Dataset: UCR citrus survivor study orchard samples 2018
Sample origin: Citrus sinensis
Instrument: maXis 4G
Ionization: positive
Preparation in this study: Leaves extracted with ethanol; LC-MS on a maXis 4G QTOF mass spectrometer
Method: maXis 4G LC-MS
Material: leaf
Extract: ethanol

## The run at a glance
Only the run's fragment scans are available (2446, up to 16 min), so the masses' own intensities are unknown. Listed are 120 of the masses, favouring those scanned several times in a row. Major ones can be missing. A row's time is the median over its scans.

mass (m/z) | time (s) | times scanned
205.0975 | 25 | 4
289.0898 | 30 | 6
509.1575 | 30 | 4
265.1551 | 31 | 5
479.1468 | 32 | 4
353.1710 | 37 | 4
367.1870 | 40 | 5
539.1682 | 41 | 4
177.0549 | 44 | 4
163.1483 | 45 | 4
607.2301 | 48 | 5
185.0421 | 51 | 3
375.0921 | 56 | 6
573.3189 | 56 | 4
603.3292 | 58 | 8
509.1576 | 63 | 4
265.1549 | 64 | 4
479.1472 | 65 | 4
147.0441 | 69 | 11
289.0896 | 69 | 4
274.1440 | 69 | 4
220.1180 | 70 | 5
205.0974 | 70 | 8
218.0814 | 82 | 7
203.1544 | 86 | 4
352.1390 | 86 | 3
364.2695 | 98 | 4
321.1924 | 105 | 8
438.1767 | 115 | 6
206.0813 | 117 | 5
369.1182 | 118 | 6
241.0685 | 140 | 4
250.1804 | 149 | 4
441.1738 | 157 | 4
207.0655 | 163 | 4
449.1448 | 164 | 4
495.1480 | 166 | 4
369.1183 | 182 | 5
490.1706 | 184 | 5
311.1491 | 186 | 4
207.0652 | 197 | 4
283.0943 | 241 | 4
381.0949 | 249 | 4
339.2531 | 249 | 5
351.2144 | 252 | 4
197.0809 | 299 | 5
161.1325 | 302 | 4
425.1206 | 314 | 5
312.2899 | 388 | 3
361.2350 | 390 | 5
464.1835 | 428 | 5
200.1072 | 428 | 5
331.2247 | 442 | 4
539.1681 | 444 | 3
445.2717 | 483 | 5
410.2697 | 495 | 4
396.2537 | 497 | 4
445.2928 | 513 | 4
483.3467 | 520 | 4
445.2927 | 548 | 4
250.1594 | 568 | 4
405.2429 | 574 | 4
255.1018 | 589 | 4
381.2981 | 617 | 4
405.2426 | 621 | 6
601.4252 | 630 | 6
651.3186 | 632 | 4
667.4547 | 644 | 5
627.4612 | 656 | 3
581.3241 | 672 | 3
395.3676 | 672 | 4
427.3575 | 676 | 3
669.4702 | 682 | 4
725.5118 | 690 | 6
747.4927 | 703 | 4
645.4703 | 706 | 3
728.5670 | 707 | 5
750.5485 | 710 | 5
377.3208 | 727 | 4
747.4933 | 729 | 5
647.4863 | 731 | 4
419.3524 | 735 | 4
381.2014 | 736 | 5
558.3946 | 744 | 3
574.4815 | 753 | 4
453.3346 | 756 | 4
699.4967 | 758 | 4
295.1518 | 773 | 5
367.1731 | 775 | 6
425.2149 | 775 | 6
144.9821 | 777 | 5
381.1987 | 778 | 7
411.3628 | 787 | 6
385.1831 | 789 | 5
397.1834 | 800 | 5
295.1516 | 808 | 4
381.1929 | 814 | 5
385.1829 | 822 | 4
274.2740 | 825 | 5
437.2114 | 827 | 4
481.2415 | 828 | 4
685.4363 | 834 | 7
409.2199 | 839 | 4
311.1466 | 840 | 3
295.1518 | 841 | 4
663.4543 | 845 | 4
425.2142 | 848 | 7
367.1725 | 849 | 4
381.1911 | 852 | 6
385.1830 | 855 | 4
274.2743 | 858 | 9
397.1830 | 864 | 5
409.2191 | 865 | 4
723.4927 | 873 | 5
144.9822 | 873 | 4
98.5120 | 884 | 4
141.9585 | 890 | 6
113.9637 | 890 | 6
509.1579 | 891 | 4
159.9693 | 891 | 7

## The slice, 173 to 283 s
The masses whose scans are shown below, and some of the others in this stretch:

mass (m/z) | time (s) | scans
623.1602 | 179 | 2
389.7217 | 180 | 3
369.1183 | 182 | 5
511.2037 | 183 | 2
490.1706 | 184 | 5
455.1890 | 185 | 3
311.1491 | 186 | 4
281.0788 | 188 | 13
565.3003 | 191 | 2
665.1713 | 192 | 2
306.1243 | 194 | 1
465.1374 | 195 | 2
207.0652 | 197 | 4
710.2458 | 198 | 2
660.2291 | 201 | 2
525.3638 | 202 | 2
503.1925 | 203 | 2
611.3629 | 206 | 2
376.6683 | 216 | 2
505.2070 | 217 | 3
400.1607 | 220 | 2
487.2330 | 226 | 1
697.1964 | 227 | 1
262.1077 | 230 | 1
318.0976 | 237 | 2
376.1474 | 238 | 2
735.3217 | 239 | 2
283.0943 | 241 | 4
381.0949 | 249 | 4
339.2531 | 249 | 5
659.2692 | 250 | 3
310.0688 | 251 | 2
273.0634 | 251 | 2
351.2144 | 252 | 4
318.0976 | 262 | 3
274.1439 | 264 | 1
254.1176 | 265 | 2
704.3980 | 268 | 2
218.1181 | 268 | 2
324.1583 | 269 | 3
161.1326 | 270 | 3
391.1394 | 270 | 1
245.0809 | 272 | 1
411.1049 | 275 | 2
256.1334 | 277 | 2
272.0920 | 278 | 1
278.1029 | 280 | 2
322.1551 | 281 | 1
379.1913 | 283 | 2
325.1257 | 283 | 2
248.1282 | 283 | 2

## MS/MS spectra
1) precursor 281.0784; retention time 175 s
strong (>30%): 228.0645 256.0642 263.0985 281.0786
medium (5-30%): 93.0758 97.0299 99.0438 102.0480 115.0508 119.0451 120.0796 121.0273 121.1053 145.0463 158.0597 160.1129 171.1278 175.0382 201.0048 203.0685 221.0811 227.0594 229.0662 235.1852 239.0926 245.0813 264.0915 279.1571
Ion formula probably C15H14NaO4+. A better scan would help confirm this. Much of the strong signal is not assigned to this ion.

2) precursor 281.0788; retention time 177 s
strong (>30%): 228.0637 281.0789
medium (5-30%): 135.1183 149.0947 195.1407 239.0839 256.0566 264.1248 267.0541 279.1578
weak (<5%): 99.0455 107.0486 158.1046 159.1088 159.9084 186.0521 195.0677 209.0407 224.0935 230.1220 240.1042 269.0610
Ion formula probably C15H14NaO4+. A better scan would help confirm this. Much of the strong signal is not assigned to this ion.

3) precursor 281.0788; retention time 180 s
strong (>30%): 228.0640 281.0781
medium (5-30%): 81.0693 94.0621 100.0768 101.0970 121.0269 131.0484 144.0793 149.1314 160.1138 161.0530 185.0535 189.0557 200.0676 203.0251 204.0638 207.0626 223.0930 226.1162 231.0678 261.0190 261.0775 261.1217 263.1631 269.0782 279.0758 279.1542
Ion formula probably C15H14NaO4+. A better scan would help confirm this.

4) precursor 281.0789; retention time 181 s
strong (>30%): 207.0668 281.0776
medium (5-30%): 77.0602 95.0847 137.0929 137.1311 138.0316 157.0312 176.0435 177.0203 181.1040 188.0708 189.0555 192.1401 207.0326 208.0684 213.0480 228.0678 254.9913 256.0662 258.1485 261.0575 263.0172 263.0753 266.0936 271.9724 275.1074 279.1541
Ion formula probably C15H14NaO4+. A better scan would help confirm this.

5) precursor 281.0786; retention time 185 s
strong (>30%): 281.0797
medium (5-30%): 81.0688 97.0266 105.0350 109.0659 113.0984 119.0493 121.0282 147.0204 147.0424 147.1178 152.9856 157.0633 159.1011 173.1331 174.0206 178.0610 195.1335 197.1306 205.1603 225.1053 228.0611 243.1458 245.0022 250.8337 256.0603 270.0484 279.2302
Ion formula probably C15H14NaO4+.

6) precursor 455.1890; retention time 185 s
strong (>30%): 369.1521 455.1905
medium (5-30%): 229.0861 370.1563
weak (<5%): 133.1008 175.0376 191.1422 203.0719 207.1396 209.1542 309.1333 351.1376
Likely formula C20H32O10 ([M+Na]+, ion C20H32NaO10+).
Peak assignments:
  133.1008 C10H13+
  175.0376 C8H8NaO3+
  209.1542 C13H21O2+
  229.0861 C14H13O3+
  309.1333 C16H21O6+
  369.1521 C16H26NaO8+
  455.1905 C20H32NaO10+ precursor

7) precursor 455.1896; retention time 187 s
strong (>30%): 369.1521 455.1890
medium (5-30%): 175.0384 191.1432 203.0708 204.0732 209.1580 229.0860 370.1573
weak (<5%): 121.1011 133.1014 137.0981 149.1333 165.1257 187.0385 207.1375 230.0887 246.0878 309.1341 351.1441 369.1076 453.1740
Likely formula C20H32O10 ([M+Na]+, ion C20H32NaO10+).
Peak assignments:
  121.1011 C9H13+
  133.1014 C10H13+
  149.1333 C11H17+
  165.1257 C9H18NaO+
  175.0384 C10H7O3+
  187.0385 C11H7O3+
  191.1432 C13H19O+
  203.0708 C12H11O3+
  207.1375 C13H19O2+
  229.0860 C14H13O3+
  309.1341 C16H21O6+
  351.1441 C18H23O7+
  369.1521 C16H26NaO8+
  455.1890 C20H32NaO10+ precursor

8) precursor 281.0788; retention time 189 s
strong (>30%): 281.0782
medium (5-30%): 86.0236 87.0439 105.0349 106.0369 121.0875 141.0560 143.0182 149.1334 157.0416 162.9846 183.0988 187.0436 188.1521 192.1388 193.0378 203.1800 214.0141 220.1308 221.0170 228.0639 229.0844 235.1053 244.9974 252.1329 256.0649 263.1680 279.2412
Ion formula probably C15H14NaO4+. A better scan would help confirm this.

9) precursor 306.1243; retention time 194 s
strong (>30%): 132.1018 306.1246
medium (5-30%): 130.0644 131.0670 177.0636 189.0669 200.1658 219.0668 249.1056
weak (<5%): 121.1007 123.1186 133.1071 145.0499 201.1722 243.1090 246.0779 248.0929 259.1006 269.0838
Low-mass fragments fit 121.1007 C9H13+. No formula scored well. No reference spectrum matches.

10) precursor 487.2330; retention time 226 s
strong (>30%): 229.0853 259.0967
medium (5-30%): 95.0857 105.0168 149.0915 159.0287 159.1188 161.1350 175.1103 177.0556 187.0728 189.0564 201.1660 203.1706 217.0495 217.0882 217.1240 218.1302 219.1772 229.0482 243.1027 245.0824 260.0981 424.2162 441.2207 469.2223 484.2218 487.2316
Composition C27H35O8+; not identified further.
Peak assignments:
  95.0857 C7H11+
  159.0287 C6H7O5+
  177.0556 C10H9O3+
  217.0495 C12H9O4+
  229.0853 C14H13O3+
  243.1027 C15H15O3+
  259.0967 C15H15O4+
  469.2223 C27H33O7+
  487.2316 C27H35O8+ precursor

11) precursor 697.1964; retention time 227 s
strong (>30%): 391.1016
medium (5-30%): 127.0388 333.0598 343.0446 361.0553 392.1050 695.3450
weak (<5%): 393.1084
Likely formula C31H36O18 ([M+H]+, ion C31H37O18+).
Ranked candidates for C31H36O18 [M+H]+:
  COc1cc(-c2oc3c(OC)c(O)c(OC)c(OC)c3c(=O)c2OC2OC(COC(=O)CC(C)(O)CC(=O)O)C(O)C(O)C2O)ccc1O 0.26
  other 0.74
Peak assignments:
  127.0388 C6H7O3+
  333.0598 C16H13O8+
  343.0446 C17H11O8+
  361.0553 C17H13O9+
  391.1016 C19H19O9+

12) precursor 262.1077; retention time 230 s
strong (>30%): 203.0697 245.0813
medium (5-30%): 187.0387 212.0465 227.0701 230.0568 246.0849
Composition C14H16NO4+; not identified further.
Peak assignments:
  187.0387 C11H7O3+
  203.0697 C12H11O3+
  227.0701 C14H11O3+
  245.0813 C14H13O4+

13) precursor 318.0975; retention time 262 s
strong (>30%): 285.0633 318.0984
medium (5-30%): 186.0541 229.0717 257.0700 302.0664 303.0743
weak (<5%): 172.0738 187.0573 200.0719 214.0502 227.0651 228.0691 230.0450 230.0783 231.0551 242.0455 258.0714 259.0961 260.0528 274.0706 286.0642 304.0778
Likely formula C16H15NO6 ([M+H]+, ion C16H16NO6+). Likely class: Quinolines and derivatives.
Peak assignments:
  214.0502 C12H8NO3+
  229.0717 C10H13O6+
  230.0450 C12H8NO4+
  242.0455 C13H8NO4+
  259.0961 C15H15O4+
  274.0706 C14H12NO5+
  285.0633 C15H11NO5+•
  302.0664 C15H12NO6+
  303.0743 C15H13NO6+•
  318.0984 C16H16NO6+ precursor

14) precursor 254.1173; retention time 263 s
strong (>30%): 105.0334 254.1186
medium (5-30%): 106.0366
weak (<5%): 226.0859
Composition C16H16NO2+; not identified further.
Peak assignments:
  105.0334 C7H5O+
  226.0859 C14H12NO2+
  254.1186 C16H16NO2+ precursor

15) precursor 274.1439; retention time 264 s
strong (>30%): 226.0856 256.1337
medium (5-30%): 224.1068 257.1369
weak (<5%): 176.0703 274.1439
Likely formula C16H19NO3 ([M+H]+, ion C16H20NO3+). Likely class: Quinolines and derivatives.
Ranked candidates for C16H19NO3 [M+H]+:
  COc1c(C=CC(C)(C)O)c(=O)n(C)c2ccccc12 0.45
  other 0.55
Peak assignments:
  176.0703 C10H10NO2+
  224.1068 C15H14NO+
  226.0856 C14H12NO2+
  256.1337 C16H18NO2+
  274.1439 C16H20NO3+ precursor

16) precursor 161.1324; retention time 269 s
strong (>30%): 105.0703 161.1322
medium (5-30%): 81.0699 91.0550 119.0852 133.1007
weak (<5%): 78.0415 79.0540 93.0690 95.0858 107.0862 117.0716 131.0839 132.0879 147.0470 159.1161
Composition C12H17+; not identified further.
Peak assignments:
  79.0540 C6H7+
  81.0699 C6H9+
  91.0550 C7H7+
  93.0690 C7H9+
  95.0858 C7H11+
  105.0703 C8H9+
  107.0862 C8H11+
  119.0852 C9H11+
  133.1007 C10H13+
  161.1322 C12H17+ precursor

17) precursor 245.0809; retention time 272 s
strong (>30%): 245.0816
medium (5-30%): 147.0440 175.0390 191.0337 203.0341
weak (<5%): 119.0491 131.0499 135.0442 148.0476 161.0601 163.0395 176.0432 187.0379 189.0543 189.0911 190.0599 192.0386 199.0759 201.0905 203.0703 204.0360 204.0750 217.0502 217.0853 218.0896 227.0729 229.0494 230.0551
Composition C14H13O4+; not identified further. Likely class: Coumarins and derivatives. May be an in-source fragment.
Peak assignments:
  119.0491 C8H7O+
  131.0499 C9H7O+
  135.0442 C8H7O2+
  147.0440 C9H7O2+
  161.0601 C10H9O2+
  163.0395 C9H7O3+
  175.0390 C10H7O3+
  189.0543 C11H9O3+
  189.0911 C12H13O2+
  191.0337 C10H7O4+
  199.0759 C13H11O2+
  201.0905 C13H13O2+
  203.0341 C11H7O4+
  203.0703 C12H11O3+
  217.0502 C12H9O4+
  217.0853 C13H13O3+
  229.0494 C13H9O4+
  245.0816 C14H13O4+ precursor

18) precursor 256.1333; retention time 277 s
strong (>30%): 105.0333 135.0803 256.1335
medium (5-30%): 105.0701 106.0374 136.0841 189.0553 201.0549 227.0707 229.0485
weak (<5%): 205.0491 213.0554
Composition C16H18NO2+; not identified further. Likely class: Benzene and substituted derivatives.
Peak assignments:
  105.0333 C7H5O+
  105.0701 C8H9+
  135.0803 C9H11O+
  256.1335 C16H18NO2+ precursor

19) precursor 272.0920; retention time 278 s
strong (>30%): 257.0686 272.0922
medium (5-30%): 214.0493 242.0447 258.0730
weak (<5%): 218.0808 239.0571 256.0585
Likely formula C15H13NO4 ([M+H]+, ion C15H14NO4+).
Peak assignments:
  214.0493 C12H8NO3+
  218.0808 C12H12NO3+
  242.0447 C13H8NO4+
  257.0686 C14H11NO4+•
  272.0922 C15H14NO4+ precursor

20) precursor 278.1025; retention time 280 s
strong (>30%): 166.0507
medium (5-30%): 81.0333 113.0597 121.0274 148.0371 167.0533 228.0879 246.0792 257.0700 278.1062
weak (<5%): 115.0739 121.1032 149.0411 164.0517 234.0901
Low-mass fragments fit 113.0597 C6H9O2+, 81.0333 C5H5O+. No formula scored well. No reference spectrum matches.

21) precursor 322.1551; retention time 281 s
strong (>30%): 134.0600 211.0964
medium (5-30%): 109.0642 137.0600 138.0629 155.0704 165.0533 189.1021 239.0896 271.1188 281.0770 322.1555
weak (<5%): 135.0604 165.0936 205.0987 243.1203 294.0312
Likely formula C19H19N3O2 ([M+H]+, ion C19H20N3O2+).
Peak assignments:
  109.0642 C7H9O+
  134.0600 C8H8NO+
  137.0600 C8H9O2+
  189.1021 C11H13N2O+
  322.1555 C19H20N3O2+ precursor

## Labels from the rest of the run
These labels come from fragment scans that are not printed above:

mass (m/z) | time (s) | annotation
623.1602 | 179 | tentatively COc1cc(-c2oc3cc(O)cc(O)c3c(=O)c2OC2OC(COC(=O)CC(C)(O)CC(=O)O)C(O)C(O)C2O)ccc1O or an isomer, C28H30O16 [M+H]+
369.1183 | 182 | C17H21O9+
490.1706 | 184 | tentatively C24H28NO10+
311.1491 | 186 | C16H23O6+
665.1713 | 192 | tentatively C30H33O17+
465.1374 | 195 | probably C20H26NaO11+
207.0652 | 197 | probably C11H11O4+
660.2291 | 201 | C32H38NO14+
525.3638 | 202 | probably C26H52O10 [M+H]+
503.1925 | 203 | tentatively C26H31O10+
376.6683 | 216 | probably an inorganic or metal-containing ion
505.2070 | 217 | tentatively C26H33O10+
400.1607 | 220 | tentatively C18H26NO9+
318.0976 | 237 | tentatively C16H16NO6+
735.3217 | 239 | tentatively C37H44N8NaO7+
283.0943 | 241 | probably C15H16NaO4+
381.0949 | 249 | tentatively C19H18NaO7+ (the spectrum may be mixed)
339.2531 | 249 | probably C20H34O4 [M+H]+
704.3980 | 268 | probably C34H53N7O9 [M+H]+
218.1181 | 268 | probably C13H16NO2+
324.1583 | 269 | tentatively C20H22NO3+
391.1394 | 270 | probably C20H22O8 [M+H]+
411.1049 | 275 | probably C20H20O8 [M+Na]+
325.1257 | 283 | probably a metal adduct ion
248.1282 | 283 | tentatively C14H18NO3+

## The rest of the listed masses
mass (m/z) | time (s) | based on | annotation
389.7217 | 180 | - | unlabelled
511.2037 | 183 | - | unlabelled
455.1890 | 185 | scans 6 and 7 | probably C20H32O10 [M+Na]+
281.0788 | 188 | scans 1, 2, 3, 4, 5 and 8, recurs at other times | tentatively C15H14NaO4+ (the spectrum may be mixed) (perhaps background, or a peak's tail)
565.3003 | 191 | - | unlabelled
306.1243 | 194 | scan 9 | unlabelled
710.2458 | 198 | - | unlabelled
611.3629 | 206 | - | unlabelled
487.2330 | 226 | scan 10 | C27H35O8+
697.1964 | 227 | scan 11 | probably C31H36O18 [M+H]+
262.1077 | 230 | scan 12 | C14H16NO4+
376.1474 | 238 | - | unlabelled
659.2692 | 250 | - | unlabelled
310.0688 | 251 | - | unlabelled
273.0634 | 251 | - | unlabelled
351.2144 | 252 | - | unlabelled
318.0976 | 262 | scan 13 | probably C16H15NO6 [M+H]+
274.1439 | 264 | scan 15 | probably C16H19NO3 [M+H]+
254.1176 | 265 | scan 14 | C16H16NO2+
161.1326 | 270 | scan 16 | C12H17+
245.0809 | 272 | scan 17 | C14H13O4+
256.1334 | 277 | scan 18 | C16H18NO2+
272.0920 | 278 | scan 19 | probably C15H13NO4 [M+H]+
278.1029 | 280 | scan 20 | unlabelled
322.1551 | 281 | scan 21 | probably C19H19N3O2 [M+H]+
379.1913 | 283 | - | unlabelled